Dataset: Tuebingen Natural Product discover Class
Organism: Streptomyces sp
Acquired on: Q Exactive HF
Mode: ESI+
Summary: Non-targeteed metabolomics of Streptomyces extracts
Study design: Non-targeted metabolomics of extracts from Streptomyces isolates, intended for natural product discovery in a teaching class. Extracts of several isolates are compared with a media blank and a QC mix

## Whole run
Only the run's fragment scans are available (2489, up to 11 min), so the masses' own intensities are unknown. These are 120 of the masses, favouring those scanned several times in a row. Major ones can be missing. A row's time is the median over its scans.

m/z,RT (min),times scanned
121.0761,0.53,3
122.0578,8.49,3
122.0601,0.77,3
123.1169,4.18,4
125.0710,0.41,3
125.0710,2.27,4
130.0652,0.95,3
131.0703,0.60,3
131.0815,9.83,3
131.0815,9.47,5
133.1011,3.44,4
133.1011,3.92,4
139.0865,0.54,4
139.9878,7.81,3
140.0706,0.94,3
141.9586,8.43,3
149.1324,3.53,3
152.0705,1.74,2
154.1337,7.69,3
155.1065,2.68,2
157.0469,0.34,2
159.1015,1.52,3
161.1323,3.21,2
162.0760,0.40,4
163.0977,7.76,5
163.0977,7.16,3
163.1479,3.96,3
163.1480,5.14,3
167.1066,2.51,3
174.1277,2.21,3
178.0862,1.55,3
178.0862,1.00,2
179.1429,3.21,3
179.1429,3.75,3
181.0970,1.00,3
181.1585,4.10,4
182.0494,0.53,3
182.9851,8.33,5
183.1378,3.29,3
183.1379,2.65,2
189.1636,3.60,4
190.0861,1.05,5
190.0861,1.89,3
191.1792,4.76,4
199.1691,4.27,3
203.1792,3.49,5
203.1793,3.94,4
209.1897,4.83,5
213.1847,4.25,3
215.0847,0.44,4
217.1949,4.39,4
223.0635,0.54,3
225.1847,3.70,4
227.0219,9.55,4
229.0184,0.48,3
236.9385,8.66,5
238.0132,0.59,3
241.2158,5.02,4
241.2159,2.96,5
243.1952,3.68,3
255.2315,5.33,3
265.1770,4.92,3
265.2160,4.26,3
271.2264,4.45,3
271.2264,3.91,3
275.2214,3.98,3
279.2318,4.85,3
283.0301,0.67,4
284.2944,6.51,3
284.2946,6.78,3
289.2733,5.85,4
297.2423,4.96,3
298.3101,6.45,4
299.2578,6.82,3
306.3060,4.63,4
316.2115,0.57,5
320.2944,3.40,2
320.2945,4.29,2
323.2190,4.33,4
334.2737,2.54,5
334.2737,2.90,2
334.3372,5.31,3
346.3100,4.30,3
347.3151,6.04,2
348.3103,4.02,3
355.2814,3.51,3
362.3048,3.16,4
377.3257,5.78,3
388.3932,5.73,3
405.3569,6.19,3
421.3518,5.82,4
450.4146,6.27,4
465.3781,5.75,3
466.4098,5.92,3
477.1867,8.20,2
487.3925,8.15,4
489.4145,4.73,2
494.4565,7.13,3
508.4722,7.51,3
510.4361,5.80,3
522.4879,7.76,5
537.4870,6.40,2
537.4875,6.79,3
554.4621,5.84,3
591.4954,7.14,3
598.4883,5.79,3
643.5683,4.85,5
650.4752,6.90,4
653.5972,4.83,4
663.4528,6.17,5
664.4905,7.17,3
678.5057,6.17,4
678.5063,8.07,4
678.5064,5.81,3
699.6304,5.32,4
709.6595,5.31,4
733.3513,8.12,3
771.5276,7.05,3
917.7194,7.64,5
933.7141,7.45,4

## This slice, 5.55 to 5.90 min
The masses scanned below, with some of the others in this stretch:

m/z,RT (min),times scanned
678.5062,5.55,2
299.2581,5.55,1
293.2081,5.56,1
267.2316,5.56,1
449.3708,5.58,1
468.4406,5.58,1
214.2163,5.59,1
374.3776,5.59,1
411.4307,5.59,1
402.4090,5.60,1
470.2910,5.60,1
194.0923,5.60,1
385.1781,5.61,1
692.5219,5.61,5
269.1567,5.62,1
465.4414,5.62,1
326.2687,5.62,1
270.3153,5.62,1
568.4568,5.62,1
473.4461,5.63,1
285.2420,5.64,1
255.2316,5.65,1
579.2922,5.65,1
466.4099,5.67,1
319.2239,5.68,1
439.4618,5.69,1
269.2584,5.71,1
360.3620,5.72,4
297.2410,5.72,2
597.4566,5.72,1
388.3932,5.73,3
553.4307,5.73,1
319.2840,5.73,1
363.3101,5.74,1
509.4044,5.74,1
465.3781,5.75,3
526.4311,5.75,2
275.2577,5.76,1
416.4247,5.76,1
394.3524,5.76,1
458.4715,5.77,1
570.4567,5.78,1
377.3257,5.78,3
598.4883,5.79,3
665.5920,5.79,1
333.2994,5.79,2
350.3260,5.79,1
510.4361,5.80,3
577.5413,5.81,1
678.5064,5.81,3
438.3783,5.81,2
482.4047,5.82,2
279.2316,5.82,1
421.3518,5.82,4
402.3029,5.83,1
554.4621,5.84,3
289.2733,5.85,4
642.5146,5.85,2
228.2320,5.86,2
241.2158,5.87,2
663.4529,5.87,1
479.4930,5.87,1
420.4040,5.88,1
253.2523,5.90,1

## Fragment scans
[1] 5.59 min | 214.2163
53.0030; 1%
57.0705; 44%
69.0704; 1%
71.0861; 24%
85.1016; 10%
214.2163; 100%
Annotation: Ion formula C13H28NO+; adduct and structure open. (p = 1.00).
Peaks:
- 214.2163 = precursor
- 85.1016 = C6H13+ (loss of C7H15NO)
- 71.0861 = C5H11+ (loss of C8H17NO)
- 57.0705 = C4H9+ (loss of C9H19NO)

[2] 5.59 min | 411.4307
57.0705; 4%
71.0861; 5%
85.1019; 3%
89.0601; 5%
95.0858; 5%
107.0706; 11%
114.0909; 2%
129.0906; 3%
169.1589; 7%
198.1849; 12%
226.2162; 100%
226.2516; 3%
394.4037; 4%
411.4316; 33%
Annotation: Ion formula C26H55N2O+; adduct and structure open. (p = 0.98). Likely class: Fatty Acyls.
Peaks:
- 411.4316 = precursor
- 226.2162 = C14H28NO+ (loss of C12H27N)
- 198.1849 = C12H24NO+
- 169.1589 = C11H21O+
- 95.0858 = C7H11+
- 71.0861 = C5H11+
- 57.0705 = C4H9+

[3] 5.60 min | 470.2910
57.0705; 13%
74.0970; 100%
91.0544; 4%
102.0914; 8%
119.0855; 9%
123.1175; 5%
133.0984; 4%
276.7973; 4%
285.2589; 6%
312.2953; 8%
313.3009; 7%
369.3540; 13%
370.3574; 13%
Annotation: By mass alone: 123.1175 C9H15+, 119.0855 C9H11+, 102.0914 C5H12NO+, 74.0970 C4H12N+, 57.0705 C4H9+. Candidate ion formulas, none certain: C28H40NO5+ 0.10. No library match.

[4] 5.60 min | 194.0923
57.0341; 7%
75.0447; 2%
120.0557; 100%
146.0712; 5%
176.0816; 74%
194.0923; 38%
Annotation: Ion C9H12N3O2+, likely [M+H]+ of C9H11N3O2; structure open. (p = 1.00). Likely class: Benzotriazoles.
Peaks:
- 194.0923 = precursor
- 176.0816 = C9H10N3O+ (loss of H2O)
- 146.0712 = C8H8N3+ (loss of CH4O2)
- 120.0557 = C6H6N3+ (loss of C3H6O2)
- 57.0341 = C3H5O+ (loss of C6H7N3O)
Possible structures for C9H11N3O2 [M+H]+ (probability):
- 3-(benzotriazol-2-yl)propane-1,2-diol, OCC(O)Cn1nc2ccccc2n1, p=0.41
- OCC(CO)n1nc2ccccc2n1 (in silico), p=0.03
- not listed, p=0.56

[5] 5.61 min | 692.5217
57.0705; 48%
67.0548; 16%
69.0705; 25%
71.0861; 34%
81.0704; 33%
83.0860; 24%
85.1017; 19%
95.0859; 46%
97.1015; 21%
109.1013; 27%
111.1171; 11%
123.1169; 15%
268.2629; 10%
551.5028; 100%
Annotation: Lipid: PE 32:0 (C37H74NO8P, [M+H]+).
Peaks:
- 123.1169 = C9H15+
- 111.1171 = C8H15+
- 109.1013 = C8H13+
- 97.1015 = C7H13+
- 95.0859 = C7H11+
- 85.1017 = C6H13+
- 83.0860 = C6H11+
- 81.0704 = C6H9+
- 71.0861 = C5H11+
- 69.0705 = C5H9+
- 67.0548 = C5H7+
- 57.0705 = C4H9+

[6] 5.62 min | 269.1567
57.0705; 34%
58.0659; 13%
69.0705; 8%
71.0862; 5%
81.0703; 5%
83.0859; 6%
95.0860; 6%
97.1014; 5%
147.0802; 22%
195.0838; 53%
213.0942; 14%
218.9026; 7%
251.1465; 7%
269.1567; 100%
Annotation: Ion C15H25O2S+, likely [M+H]+ of C15H24O2S; structure open. (p = 0.95).
Peaks:
- 269.1567 = precursor
- 251.1465 = C15H23OS+ (loss of H2O)
- 213.0942 = C11H17O2S+ (loss of C4H8)
- 195.0838 = C11H15OS+ (loss of C4H10O)
- 147.0802 = C10H11O+
- 97.1014 = C7H13+ (loss of C8H12O2S)
- 95.0860 = C7H11+ (loss of C8H14O2S)
- 83.0859 = C6H11+ (loss of C9H14O2S)
- 81.0703 = C6H9+ (loss of C9H16O2S)
- 71.0862 = C5H11+ (loss of C10H14O2S)
- 69.0705 = C5H9+
- 57.0705 = C4H9+

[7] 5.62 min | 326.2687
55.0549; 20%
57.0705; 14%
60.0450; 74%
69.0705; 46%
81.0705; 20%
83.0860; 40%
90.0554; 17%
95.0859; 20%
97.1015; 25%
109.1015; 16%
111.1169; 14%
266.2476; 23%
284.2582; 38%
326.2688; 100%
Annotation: Ion formula C19H36NO3+; adduct and structure open. (p = 0.99).
Peaks:
- 326.2688 = precursor
- 284.2582 = C17H34NO2+ (loss of C2H2O)
- 266.2476 = C17H32NO+ (loss of C2H4O2)
- 111.1169 = C8H15+
- 109.1015 = C8H13+
- 97.1015 = C7H13+
- 95.0859 = C7H11+
- 90.0554 = C3H8NO2+
- 83.0860 = C6H11+
- 81.0705 = C6H9+
- 69.0705 = C5H9+
- 60.0450 = C2H6NO+
- 57.0705 = C4H9+
- 55.0549 = C4H7+

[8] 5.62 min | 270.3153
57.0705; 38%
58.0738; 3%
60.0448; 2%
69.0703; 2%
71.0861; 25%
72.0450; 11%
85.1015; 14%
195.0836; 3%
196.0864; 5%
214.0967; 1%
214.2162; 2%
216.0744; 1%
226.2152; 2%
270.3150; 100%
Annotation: Ion formula C18H40N+; adduct and structure open. (p = 1.00). Likely class: Organonitrogen compounds.
Peaks:
- 270.3150 = precursor
- 85.1015 = C6H13+ (loss of C12H27N)
- 71.0861 = C5H11+ (loss of C13H29N)
- 69.0703 = C5H9+
- 57.0705 = C4H9+

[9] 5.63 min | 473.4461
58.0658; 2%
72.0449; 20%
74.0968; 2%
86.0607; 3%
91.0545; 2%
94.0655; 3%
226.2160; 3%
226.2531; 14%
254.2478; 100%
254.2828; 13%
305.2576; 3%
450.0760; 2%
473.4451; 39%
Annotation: Ion formula probably C31H57N2O+. (p = 0.79).
Peaks:
- 473.4451 = precursor
- 254.2478 = C16H32NO+
- 226.2531 = C15H32N+
- 72.0449 = C3H6NO+

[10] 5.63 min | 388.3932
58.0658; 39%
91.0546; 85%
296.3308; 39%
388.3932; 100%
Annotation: [M]+ of C27H50N: N-Benzyldimethylstearyl ammonium, CCCCCCCCCCCCCCCCCC[N+](C)(C)Cc1ccccc1, or an isomer much like it. (p = 0.97). Likely class: Benzene and substituted derivatives.
Peaks:
- 388.3932 = precursor
- 91.0546 = C7H7+
- 58.0658 = C3H8N+

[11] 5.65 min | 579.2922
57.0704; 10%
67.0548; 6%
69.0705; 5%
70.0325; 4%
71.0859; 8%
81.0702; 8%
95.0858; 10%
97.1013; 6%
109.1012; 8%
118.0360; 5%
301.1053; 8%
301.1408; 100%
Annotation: Ion formula C32H44NaO8+; adduct and structure open. (p = 0.91).
Peaks:
- 301.1408 = C16H22NaO4+
- 301.1053 = C15H18NaO5+
- 109.1012 = C8H13+
- 97.1013 = C7H13+
- 95.0858 = C7H11+
- 81.0702 = C6H9+
- 71.0859 = C5H11+
- 69.0705 = C5H9+
- 67.0548 = C5H7+
- 57.0704 = C4H9+

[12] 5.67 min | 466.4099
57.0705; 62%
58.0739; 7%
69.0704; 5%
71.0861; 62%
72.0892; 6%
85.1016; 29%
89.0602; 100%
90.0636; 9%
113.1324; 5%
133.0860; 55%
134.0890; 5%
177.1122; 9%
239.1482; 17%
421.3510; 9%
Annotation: Tentatively CCCCCCCCCCCCCCCOCCOCCOCCOCCOCCO or a related isomer (C25H52O6, [M+NH4]+). (p = 0.56). Likely class: Organooxygen compounds.
Peaks:
- 113.1324 = C8H17+
- 85.1016 = C6H13+
- 71.0861 = C5H11+
- 69.0704 = C5H9+
- 57.0705 = C4H9+

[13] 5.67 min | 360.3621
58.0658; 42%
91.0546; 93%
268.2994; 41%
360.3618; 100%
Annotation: [M]+ of C25H46N: Cetalkonium, CCCCCCCCCCCCCCCC[N+](C)(C)Cc1ccccc1, or an isomer much like it. (p = 0.97). Likely class: Benzene and substituted derivatives.
Peaks:
- 360.3618 = precursor
- 91.0546 = C7H7+
- 58.0658 = C3H8N+

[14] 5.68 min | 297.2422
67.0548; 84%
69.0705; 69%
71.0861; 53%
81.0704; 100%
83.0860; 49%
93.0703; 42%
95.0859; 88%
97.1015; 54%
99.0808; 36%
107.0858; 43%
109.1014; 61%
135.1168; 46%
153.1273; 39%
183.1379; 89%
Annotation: Ion formula C18H33O3+; adduct and structure open. (p = 1.00).
Peaks:
- 183.1379 = C11H19O2+ (loss of C7H14O)
- 153.1273 = C10H17O+ (loss of C8H16O2)
- 135.1168 = C10H15+ (loss of C8H18O3)
- 109.1014 = C8H13+ (loss of C10H20O3)
- 107.0858 = C8H11+ (loss of C10H22O3)
- 99.0808 = C6H11O+ (loss of C12H22O2)
- 97.1015 = C7H13+
- 95.0859 = C7H11+
- 93.0703 = C7H9+
- 83.0860 = C6H11+
- 81.0704 = C6H9+
- 71.0861 = C5H11+
- 69.0705 = C5H9+
- 67.0548 = C5H7+

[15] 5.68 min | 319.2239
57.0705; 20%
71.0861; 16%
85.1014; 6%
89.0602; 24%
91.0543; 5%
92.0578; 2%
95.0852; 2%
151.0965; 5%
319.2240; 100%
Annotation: Ion formula C18H32NaO3+; adduct and structure open. This ion alone may not settle the call. (p = 0.98).
Peaks:
- 319.2240 = precursor
- 95.0852 = C7H11+
- 91.0543 = C7H7+
- 85.1014 = C6H13+
- 71.0861 = C5H11+
- 57.0705 = C4H9+

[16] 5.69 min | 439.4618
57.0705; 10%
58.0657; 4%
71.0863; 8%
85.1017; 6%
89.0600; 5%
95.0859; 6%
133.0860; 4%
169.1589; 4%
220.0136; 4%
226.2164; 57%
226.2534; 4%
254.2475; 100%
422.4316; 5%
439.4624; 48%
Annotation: Ion formula probably C28H59N2O+. (p = 0.81).
Peaks:
- 439.4624 = precursor
- 254.2475 = C16H32NO+ (loss of C12H27N)
- 226.2534 = C15H32N+
- 226.2164 = C14H28NO+
- 169.1589 = C11H21O+
- 95.0859 = C7H11+
- 85.1017 = C6H13+
- 71.0863 = C5H11+
- 58.0657 = C3H8N+
- 57.0705 = C4H9+

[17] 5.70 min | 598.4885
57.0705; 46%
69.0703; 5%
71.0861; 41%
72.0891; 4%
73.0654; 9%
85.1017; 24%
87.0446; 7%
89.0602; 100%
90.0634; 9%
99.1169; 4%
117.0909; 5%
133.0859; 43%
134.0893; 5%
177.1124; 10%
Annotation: Tentatively CCCCCCCCCCCCCCCOCCOCCOCCOCCOCCOCCOCCOCCO or a related isomer (C31H64O9, [M+NH4]+). (p = 0.63). Likely class: Organooxygen compounds.
Peaks:
- 117.0909 = C6H13O2+
- 99.1169 = C7H15+
- 87.0446 = C4H7O2+
- 85.1017 = C6H13+
- 73.0654 = C4H9O+
- 71.0861 = C5H11+
- 69.0703 = C5H9+
- 57.0705 = C4H9+

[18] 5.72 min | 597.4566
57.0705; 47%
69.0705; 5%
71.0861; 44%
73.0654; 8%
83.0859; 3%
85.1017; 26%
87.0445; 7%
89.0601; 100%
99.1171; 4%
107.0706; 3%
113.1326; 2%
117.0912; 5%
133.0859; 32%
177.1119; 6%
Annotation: Ion formula C31H65O10+; adduct and structure open. (p = 0.99). Likely class: Organooxygen compounds.
Peaks:
- 177.1119 = C8H17O4+
- 133.0859 = C6H13O3+
- 117.0912 = C6H13O2+
- 89.0601 = C4H9O2+
- 87.0445 = C4H7O2+
- 85.1017 = C6H13+
- 73.0654 = C4H9O+
- 71.0861 = C5H11+
- 69.0705 = C5H9+
- 57.0705 = C4H9+

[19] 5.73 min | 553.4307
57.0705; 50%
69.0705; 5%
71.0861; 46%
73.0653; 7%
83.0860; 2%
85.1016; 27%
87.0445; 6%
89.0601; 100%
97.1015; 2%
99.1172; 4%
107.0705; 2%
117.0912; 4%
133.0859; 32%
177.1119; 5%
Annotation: Ion formula C29H61O9+; adduct and structure open. (p = 0.99). Likely class: Organooxygen compounds.
Peaks:
- 177.1119 = C8H17O4+
- 133.0859 = C6H13O3+
- 117.0912 = C6H13O2+
- 89.0601 = C4H9O2+
- 87.0445 = C4H7O2+
- 85.1016 = C6H13+
- 73.0653 = C4H9O+
- 71.0861 = C5H11+
- 69.0705 = C5H9+
- 57.0705 = C4H9+

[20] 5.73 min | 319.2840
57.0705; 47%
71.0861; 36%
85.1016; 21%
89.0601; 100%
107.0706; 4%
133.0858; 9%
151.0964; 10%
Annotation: Putatively Triethylene Glycol Monododecyl Ether (C18H38O4, [M+H]+): CCCCCCCCCCCCOCCOCCOCCO Branching and double-bond position are not determined by this spectrum.
Peaks:
- 151.0964 = C6H15O4+ (loss of C12H24)
- 107.0706 = C4H11O3+
- 85.1016 = C6H13+
- 71.0861 = C5H11+
- 57.0705 = C4H9+

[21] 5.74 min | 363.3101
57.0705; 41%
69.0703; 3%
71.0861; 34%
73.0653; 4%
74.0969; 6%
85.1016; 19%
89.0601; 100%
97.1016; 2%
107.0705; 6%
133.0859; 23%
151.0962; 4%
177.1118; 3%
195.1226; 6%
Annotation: C20H42O5, seen as [M+H]+. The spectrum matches 3,6,9,12-Tetraoxatetracosan-1-ol, CCCCCCCCCCCCOCCOCCOCCOCCO (MSI level 2). Branching and double-bond position are not determined by this spectrum.
Peaks:
- 195.1226 = C8H19O5+ (loss of C12H24)
- 151.0962 = C6H15O4+
- 107.0705 = C4H11O3+
- 97.1016 = C7H13+
- 85.1016 = C6H13+
- 73.0653 = C4H9O+
- 71.0861 = C5H11+
- 69.0703 = C5H9+
- 57.0705 = C4H9+

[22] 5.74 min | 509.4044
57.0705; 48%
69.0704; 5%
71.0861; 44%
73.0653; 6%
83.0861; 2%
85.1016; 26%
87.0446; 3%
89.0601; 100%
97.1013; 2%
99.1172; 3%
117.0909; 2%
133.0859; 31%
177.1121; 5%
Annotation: Ion formula C27H57O8+; adduct and structure open. (p = 1.00). Likely class: Organooxygen compounds.
Peaks:
- 85.1016 = C6H13+
- 73.0653 = C4H9O+
- 71.0861 = C5H11+
- 69.0704 = C5H9+
- 57.0705 = C4H9+

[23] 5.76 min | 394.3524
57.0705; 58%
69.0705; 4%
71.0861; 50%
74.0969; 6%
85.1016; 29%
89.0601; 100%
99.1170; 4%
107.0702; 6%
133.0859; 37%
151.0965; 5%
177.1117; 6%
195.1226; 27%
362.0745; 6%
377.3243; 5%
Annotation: Ion C21H48NO5+, likely [M+NH4]+ of C21H44O5; structure open. (p = 0.98). Likely class: Organooxygen compounds.
Peaks:
- 195.1226 = C8H19O5+ (loss of C13H29N)
- 151.0965 = C6H15O4+
- 107.0702 = C4H11O3+
- 85.1016 = C6H13+
- 71.0861 = C5H11+
- 57.0705 = C4H9+

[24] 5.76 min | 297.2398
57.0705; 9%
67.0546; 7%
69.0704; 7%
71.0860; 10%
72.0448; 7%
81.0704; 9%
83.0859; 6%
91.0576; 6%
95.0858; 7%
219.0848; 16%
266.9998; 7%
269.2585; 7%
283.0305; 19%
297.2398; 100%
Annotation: Ion formula C16H34NaO3+; adduct and structure open. This ion alone may not settle the call.

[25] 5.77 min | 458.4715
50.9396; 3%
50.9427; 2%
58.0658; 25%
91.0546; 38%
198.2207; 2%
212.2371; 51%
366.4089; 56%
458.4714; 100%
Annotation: Ion formula C32H60N+; adduct and structure open. (p = 0.99). Likely class: Benzene and substituted derivatives.
Peaks:
- 458.4714 = precursor
- 212.2371 = C14H30N+
- 91.0546 = C7H7+
- 58.0658 = C3H8N+

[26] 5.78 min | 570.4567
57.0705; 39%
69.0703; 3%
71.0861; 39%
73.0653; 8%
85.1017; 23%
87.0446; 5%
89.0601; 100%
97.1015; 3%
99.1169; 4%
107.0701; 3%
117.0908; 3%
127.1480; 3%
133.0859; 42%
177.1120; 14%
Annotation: Tentatively CCCCCCCCCCCCCOCCOCCOCCOCCOCCOCCOCCOCCO or a related isomer (C29H60O9, [M+NH4]+). (p = 0.52). Likely class: Organooxygen compounds.
Peaks:
- 177.1120 = C8H17O4+
- 133.0859 = C6H13O3+
- 99.1169 = C7H15+
- 89.0601 = C4H9O2+
- 87.0446 = C4H7O2+
- 85.1017 = C6H13+
- 73.0653 = C4H9O+
- 71.0861 = C5H11+
- 57.0705 = C4H9+
Possible structures for C29H60O9 [M+NH4]+ (probability):
- CCCCCCCCCCCCCOCCOCCOCCOCCOCCOCCOCCOCCO, p=0.41
- CC(C)CCCCCCCCCCOCCOCCOCCOCCOCCOCCOCCOCCO, p=0.10
- not listed, p=0.49

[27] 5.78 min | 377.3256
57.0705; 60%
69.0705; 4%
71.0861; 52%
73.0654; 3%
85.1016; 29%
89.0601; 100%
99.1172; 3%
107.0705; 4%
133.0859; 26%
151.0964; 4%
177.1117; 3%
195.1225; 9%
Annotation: Appears at about the same time as scan 23, and the two masses fit one molecule, C21H44O5, as [M+NH4]+ there and [M+H]+ here. Tentatively 2-[2-[2-(2-tridecoxyethoxy)ethoxy]ethoxy]ethanol, CCCCCCCCCCCCCOCCOCCOCCOCCO or a related isomer (C21H44O5, [M+H]+). (p = 0.58). Likely class: Organooxygen compounds.
Peaks:
- 195.1225 = C8H19O5+ (loss of C13H26)
- 107.0705 = C4H11O3+
- 85.1016 = C6H13+
- 71.0861 = C5H11+
- 57.0705 = C4H9+

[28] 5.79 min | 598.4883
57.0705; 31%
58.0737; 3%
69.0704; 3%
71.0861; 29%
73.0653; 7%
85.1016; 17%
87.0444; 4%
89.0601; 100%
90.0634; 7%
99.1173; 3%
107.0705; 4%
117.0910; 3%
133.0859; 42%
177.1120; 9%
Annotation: Tentatively CCCCCCCCCCCCCCCOCCOCCOCCOCCOCCOCCOCCOCCO or a related isomer (C31H64O9, [M+NH4]+). (p = 0.64). Likely class: Organooxygen compounds.
Peaks:
- 87.0444 = C4H7O2+
- 85.1016 = C6H13+
- 73.0653 = C4H9O+
- 71.0861 = C5H11+
- 57.0705 = C4H9+

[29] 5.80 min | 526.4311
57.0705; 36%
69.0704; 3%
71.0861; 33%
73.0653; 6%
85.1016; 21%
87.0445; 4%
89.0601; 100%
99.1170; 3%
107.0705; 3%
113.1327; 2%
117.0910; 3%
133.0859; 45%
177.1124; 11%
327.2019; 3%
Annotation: Tentatively CCCCCCCCCCCCCOCCOCCOCCOCCOCCOCCOCCO or a related isomer (C27H56O8, [M+NH4]+). (p = 0.69). Likely class: Organooxygen compounds.
Peaks:
- 85.1016 = C6H13+
- 73.0653 = C4H9O+
- 71.0861 = C5H11+
- 57.0705 = C4H9+

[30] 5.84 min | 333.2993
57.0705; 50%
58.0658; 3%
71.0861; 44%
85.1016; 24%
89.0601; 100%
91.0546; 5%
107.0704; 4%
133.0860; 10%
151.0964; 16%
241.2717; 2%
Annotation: Tentatively 2-[2-(2-tridecoxyethoxy)ethoxy]ethanol, CCCCCCCCCCCCCOCCOCCOCCO or a related isomer (C19H40O4, [M+H]+). (p = 0.64). Likely class: Organooxygen compounds.
Peaks:
- 151.0964 = C6H15O4+ (loss of C13H26)
- 107.0704 = C4H11O3+
- 91.0546 = C7H7+
- 85.1016 = C6H13+
- 71.0861 = C5H11+
- 57.0705 = C4H9+

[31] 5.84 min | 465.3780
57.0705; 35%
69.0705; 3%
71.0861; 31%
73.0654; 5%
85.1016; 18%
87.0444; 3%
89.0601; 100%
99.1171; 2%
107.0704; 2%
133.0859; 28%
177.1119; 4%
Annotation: Ion formula C25H53O7+; adduct and structure open. (p = 1.00). Likely class: Organooxygen compounds.
Peaks:
- 85.1016 = C6H13+
- 73.0654 = C4H9O+
- 71.0861 = C5H11+
- 57.0705 = C4H9+

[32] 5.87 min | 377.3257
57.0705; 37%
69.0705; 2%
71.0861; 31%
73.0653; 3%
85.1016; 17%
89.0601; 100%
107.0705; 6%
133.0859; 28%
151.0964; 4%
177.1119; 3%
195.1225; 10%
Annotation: Comes out with scan 23, and together they fit one molecule, C21H44O5, as [M+NH4]+ there and [M+H]+ here. Tentatively 2-[2-[2-(2-tridecoxyethoxy)ethoxy]ethoxy]ethanol, CCCCCCCCCCCCCOCCOCCOCCOCCO or a related isomer (C21H44O5, [M+H]+). (p = 0.58). Likely class: Organooxygen compounds.
Peaks:
- 195.1225 = C8H19O5+ (loss of C13H26)
- 107.0705 = C4H11O3+
- 85.1016 = C6H13+
- 71.0861 = C5H11+
- 57.0705 = C4H9+

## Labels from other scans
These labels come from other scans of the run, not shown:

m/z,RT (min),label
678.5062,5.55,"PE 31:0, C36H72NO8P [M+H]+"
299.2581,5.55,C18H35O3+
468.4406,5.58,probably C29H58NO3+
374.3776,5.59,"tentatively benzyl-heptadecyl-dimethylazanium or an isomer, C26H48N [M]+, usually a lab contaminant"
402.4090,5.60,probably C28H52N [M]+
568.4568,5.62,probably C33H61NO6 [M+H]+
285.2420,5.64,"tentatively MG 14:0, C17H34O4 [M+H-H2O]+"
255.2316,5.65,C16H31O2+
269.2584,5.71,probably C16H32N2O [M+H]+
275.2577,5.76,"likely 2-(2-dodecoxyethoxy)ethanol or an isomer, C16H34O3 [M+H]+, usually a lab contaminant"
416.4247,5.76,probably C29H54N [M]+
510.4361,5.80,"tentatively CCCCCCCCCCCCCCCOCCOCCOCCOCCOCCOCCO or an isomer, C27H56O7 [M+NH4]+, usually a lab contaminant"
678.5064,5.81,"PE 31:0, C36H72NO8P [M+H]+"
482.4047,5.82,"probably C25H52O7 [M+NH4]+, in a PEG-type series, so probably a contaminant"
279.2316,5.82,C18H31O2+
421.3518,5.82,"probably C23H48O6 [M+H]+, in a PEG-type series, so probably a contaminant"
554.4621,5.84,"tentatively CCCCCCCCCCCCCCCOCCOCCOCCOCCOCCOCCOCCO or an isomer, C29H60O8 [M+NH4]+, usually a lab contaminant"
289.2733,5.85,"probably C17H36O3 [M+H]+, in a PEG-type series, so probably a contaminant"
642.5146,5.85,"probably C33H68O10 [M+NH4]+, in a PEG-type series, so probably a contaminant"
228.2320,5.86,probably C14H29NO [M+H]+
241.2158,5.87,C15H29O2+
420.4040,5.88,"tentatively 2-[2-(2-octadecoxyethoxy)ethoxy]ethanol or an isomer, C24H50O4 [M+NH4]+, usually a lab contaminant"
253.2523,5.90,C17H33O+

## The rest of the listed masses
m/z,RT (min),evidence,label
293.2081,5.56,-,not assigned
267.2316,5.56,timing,probably [M+H-2H2O]+ of the molecule that gives 285.2420 (tentatively MG 14:0)
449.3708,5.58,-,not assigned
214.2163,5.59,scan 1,C13H28NO+
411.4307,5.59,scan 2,C26H55N2O+
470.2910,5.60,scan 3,not assigned
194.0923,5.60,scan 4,probably C9H11N3O2 [M+H]+
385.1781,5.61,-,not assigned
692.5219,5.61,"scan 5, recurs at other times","PE 32:0, C37H74NO8P [M+H]+ (perhaps background, or a peak's tail)"
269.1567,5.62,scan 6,probably C15H24O2S [M+H]+
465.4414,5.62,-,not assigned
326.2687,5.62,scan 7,C19H36NO3+
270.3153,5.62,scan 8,C18H40N+
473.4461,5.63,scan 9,tentatively C31H57N2O+
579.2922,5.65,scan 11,C32H44NaO8+
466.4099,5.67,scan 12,"tentatively CCCCCCCCCCCCCCCOCCOCCOCCOCCOCCO or an isomer, C25H52O6 [M+NH4]+, usually a lab contaminant"
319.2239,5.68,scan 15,probably C18H32NaO3+
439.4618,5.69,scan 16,tentatively C28H59N2O+
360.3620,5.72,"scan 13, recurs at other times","Cetalkonium or an isomer, C25H46N [M]+, usually a lab contaminant (perhaps background, or a peak's tail)"
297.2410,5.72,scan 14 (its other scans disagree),C18H33O3+
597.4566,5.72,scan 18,"C31H65O10+, in a PEG-type series, so probably a contaminant"
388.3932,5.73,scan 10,"N-Benzyldimethylstearyl ammonium or an isomer, C27H50N [M]+, usually a lab contaminant"
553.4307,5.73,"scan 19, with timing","probably [M+H]+ of the molecule that gives 570.4567 (tentatively CCCCCCCCCCCCCOCCOCCOCCOCCOCCOCCOCCOCCO or an isomer), usually a lab contaminant"
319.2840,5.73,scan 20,"putatively Triethylene Glycol Monododecyl Ether or an isomer, C18H38O4 [M+H]+, usually a lab contaminant"
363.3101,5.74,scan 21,"putatively 3,6,9,12-Tetraoxatetracosan-1-ol or an isomer, C20H42O5 [M+H]+, usually a lab contaminant"
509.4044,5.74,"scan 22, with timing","probably [M+H]+ of the molecule that gives 526.4311 (tentatively CCCCCCCCCCCCCOCCOCCOCCOCCOCCOCCOCCO or an isomer), usually a lab contaminant"
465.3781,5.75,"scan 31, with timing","probably [M+H]+ of the molecule that gives 482.4047 (C25H52O7), in a PEG-type series, so probably a contaminant"
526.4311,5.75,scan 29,"tentatively CCCCCCCCCCCCCOCCOCCOCCOCCOCCOCCOCCO or an isomer, C27H56O8 [M+NH4]+, usually a lab contaminant"
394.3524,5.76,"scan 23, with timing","probably [M+NH4]+ of the molecule that gives 377.3257 (C21H44O5), usually a lab contaminant"
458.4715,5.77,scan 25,C32H60N+
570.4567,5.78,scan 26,"tentatively CCCCCCCCCCCCCOCCOCCOCCOCCOCCOCCOCCOCCO or an isomer, C29H60O9 [M+NH4]+, usually a lab contaminant"
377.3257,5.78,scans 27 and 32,"tentatively 2-[2-[2-(2-tridecoxyethoxy)ethoxy]ethoxy]ethanol or an isomer, C21H44O5 [M+H]+, usually a lab contaminant"
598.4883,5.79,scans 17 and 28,"tentatively CCCCCCCCCCCCCCCOCCOCCOCCOCCOCCOCCOCCOCCO or an isomer, C31H64O9 [M+NH4]+, usually a lab contaminant"
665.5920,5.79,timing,"probably [2M+H]+ of the molecule that gives 333.2994 (tentatively 2-[2-(2-tridecoxyethoxy)ethoxy]ethanol or an isomer), usually a lab contaminant"
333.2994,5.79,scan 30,"tentatively 2-[2-(2-tridecoxyethoxy)ethoxy]ethanol or an isomer, C19H40O4 [M+H]+, usually a lab contaminant"
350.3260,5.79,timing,"probably [M+NH4]+ of the molecule that gives 333.2994 (tentatively 2-[2-(2-tridecoxyethoxy)ethoxy]ethanol or an isomer), usually a lab contaminant"
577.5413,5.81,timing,"probably [2M+H]+ of the molecule that gives 289.2733 (C17H36O3), in a PEG-type series, so probably a contaminant"
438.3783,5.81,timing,"probably [M+NH4]+ of the molecule that gives 421.3518 (C23H48O6), in a PEG-type series, so probably a contaminant"
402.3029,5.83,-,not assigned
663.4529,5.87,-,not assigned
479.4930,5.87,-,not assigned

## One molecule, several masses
- At 5.64 min, 2 masses probably come from one molecule, tentatively MG 14:0 (C17H34O4): 285.2420 [M+H-H2O]+ and 267.2316 [M+H-2H2O]+.
- At 5.75 min, 2 masses probably come from one molecule, tentatively CCCCCCCCCCCCCOCCOCCOCCOCCOCCOCCOCCO or an isomer (C27H56O8), usually a lab contaminant: 526.4311 [M+NH4]+ and 509.4044 [M+H]+.
- At 5.78 min, 2 masses probably come from one molecule, tentatively CCCCCCCCCCCCCOCCOCCOCCOCCOCCOCCOCCOCCO or an isomer (C29H60O9), usually a lab contaminant: 570.4567 [M+NH4]+ and 553.4307 [M+H]+.
- At 5.78 min, 2 masses probably come from one molecule, tentatively 2-[2-[2-(2-tridecoxyethoxy)ethoxy]ethoxy]ethanol or an isomer (C21H44O5), usually a lab contaminant: 377.3257 [M+H]+ and 394.3524 [M+NH4]+.
- At 5.79 min, 3 masses probably come from one molecule, tentatively 2-[2-(2-tridecoxyethoxy)ethoxy]ethanol or an isomer (C19H40O4), usually a lab contaminant: 333.2994 [M+H]+, 350.3260 [M+NH4]+ and 665.5920 [2M+H]+.
- At 5.82 min, 2 masses probably come from one molecule, C25H52O7, in a PEG-type series, so probably a contaminant: 482.4047 [M+NH4]+ and 465.3781 [M+H]+.
- At 5.82 min, 2 masses probably come from one molecule, C23H48O6, in a PEG-type series, so probably a contaminant: 421.3518 [M+H]+ and 438.3783 [M+NH4]+.
- At 5.85 min, 2 masses probably come from one molecule, C17H36O3, in a PEG-type series, so probably a contaminant: 289.2733 [M+H]+ and 577.5413 [2M+H]+.